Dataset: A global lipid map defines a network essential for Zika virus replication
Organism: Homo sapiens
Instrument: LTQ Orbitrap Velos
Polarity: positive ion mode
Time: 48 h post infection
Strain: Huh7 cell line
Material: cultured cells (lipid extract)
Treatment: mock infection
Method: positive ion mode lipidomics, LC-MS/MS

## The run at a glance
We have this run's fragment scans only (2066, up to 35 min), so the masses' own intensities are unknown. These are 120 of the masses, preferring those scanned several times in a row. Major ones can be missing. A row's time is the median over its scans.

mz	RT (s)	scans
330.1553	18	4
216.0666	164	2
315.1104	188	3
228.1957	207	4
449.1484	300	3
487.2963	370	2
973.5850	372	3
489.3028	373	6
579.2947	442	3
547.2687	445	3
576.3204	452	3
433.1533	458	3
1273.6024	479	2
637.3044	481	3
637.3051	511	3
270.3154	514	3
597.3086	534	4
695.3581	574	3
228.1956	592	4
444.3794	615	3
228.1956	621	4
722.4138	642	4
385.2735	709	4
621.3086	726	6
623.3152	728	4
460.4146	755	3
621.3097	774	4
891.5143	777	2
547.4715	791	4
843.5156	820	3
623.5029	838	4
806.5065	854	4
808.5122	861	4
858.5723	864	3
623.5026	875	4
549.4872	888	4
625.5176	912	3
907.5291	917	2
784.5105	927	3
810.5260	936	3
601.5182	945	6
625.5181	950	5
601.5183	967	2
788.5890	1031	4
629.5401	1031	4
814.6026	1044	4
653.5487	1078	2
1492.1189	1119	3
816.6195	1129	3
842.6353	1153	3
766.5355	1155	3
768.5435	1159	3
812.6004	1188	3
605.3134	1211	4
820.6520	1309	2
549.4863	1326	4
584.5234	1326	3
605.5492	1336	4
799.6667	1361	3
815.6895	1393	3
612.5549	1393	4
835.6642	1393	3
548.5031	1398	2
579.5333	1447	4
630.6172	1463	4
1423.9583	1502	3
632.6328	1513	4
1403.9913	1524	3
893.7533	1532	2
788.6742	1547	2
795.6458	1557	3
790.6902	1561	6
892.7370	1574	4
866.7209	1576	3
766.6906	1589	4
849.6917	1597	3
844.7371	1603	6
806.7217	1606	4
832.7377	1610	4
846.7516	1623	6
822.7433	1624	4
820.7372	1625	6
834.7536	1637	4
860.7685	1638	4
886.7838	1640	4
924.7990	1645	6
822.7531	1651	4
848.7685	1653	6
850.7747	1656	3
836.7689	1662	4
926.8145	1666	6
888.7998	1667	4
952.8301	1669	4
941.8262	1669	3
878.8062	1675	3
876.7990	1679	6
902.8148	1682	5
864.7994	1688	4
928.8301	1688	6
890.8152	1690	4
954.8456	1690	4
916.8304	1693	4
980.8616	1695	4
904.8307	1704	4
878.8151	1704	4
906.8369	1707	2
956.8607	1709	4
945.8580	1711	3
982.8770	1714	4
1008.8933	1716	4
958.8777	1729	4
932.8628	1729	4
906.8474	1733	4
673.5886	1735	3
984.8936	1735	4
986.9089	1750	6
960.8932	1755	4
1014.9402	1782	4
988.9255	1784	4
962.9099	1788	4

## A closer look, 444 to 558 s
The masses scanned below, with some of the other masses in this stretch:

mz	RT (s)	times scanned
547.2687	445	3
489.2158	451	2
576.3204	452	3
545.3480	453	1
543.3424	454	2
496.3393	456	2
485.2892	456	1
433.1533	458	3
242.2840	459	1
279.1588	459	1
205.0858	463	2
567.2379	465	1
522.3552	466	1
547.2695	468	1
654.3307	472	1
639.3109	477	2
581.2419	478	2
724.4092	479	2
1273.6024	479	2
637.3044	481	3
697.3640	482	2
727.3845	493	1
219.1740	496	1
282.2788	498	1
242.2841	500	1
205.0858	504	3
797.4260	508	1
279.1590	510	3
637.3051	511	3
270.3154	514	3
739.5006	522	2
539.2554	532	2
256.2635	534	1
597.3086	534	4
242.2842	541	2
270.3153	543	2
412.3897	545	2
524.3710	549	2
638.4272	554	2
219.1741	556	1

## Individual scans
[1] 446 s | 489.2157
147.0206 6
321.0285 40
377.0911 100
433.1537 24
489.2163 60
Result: Mass differences fit C4H8 to 433.1537. Candidate ion formulas, none certain: C23H39O7P2+, score 0.39; C28H35NaO4P+, score 0.10.

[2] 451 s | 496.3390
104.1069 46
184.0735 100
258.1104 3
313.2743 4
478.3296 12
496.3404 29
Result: [M+H]+ of LPC 16:0, C24H50NO7P (rule-based lipid annotation). Branching and the place of the chain on the backbone are not determined.
Peak assignments:
104.1069: C5H14NO+
184.0735: C5H15NO4P+
478.3296: C24H49NO6P+
496.3404: C24H51NO7P+ precursor

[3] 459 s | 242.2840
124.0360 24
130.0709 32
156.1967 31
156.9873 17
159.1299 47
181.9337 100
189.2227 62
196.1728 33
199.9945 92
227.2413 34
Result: Tentative composition C16H36N+. Some main peaks are unassigned, so the spectrum may be mixed.

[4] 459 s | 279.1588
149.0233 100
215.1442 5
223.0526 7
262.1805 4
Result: Ion C16H23O4+, likely [M+H]+ of C16H22O4; structure open.
Peak assignments:
149.0233: C8H5O3+

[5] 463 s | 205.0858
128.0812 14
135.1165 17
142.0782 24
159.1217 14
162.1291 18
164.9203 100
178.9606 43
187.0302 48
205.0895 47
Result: Likely inorganic or metal-containing ion. This scan alone may not settle the call.

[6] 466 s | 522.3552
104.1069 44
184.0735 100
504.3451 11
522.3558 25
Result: Level 3: LPC 18:1 | C26H52NO7P | [M+H]+.
Peak assignments:
104.1069: C5H14NO+
184.0735: C5H15NO4P+
504.3451: C26H51NO6P+
522.3558: C26H53NO7P+ precursor

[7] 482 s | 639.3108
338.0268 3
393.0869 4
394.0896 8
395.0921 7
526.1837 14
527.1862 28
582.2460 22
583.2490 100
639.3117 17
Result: Mass differences fit C4H8 to 583.2490. Candidate ion formulas, none certain: C31H47N2O12+, score 0.17.

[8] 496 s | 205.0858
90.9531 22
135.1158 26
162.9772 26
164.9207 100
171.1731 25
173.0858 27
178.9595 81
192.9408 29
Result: Likely inorganic or metal-containing ion. This scan alone may not settle the call.

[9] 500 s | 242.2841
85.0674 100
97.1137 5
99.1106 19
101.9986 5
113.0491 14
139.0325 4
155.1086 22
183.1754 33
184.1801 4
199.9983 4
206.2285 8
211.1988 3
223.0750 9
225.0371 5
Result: Tentative composition C16H36N+.

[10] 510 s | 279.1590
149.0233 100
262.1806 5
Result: Ion C16H23O4+, likely [M+H]+ of C16H22O4; structure open.
Peak assignments:
149.0233: C8H5O3+

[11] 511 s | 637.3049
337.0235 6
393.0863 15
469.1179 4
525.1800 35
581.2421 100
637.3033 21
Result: Best formula C29H48O15 as [M+H]+; not identified further.
Peak assignments:
393.0863: C11H21O15+
525.1800: C21H33O15+
581.2421: C25H41O15+
637.3033: C29H49O15+ precursor

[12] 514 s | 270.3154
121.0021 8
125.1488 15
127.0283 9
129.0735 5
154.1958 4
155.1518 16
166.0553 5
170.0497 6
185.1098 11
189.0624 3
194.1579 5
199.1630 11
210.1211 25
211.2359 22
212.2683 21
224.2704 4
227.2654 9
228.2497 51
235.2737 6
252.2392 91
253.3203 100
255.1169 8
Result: Tentative composition C18H40N+. Some main peaks are unassigned, so the spectrum may be mixed.

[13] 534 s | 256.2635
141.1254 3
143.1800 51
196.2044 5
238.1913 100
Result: Tentative composition C16H34NO+. This scan alone may not settle the call. Some main peaks are unassigned, so the spectrum may be mixed.

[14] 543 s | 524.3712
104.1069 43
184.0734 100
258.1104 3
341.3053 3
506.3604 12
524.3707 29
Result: [M+H]+ of LPC 18:0, C26H54NO7P (rule-based lipid annotation).
Peak assignments:
104.1069: C5H14NO+
184.0734: C5H15NO4P+
506.3604: C26H53NO6P+
524.3707: C26H55NO7P+ precursor

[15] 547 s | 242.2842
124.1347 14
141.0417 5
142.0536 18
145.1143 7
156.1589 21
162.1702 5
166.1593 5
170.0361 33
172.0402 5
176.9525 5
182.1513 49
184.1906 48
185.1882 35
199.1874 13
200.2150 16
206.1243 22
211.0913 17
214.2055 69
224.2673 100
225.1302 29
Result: Tentative composition C16H36N+. This scan alone may not settle the call. Some main peaks are unassigned, so the spectrum may be mixed.

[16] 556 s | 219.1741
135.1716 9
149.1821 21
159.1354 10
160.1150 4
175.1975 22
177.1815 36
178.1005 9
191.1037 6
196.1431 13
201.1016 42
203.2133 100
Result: Tentative composition C15H23O+. This scan alone may not settle the call. Some main peaks are unassigned, so the spectrum may be mixed.

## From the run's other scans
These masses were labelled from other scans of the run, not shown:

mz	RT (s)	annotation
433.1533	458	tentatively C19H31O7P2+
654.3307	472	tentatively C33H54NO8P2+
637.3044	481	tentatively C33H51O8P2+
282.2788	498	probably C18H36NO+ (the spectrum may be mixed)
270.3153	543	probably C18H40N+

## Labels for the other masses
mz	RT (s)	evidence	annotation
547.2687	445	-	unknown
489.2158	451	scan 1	unknown
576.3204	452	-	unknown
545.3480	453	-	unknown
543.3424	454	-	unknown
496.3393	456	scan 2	LPC 16:0, C24H50NO7P [M+H]+
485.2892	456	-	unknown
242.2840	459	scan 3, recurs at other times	tentatively C16H36N+ (the spectrum may be mixed) (perhaps background, or a peak's tail)
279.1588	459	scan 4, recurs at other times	probably C16H22O4 [M+H]+ (perhaps background, or a peak's tail)
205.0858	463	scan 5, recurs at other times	probably an inorganic or metal-containing ion (perhaps background, or a peak's tail)
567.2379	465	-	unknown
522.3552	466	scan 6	LPC 18:1, C26H52NO7P [M+H]+
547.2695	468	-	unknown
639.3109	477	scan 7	unknown
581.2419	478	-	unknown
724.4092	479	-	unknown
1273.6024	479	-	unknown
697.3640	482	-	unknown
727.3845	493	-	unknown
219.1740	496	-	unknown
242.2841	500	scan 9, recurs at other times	tentatively C16H36N+ (perhaps background, or a peak's tail)
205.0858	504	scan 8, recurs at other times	probably an inorganic or metal-containing ion (perhaps background, or a peak's tail)
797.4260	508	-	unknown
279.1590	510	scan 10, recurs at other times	probably C16H22O4 [M+H]+ (perhaps background, or a peak's tail)
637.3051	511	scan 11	probably C29H48O15 [M+H]+
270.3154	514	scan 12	tentatively C18H40N+ (the spectrum may be mixed)
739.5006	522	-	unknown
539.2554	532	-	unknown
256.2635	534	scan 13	tentatively C16H34NO+ (the spectrum may be mixed)
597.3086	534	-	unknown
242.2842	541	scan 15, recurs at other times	tentatively C16H36N+ (the spectrum may be mixed) (perhaps background, or a peak's tail)
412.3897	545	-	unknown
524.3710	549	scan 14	LPC 18:0, C26H54NO7P [M+H]+
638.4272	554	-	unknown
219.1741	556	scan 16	tentatively C15H23O+ (the spectrum may be mixed)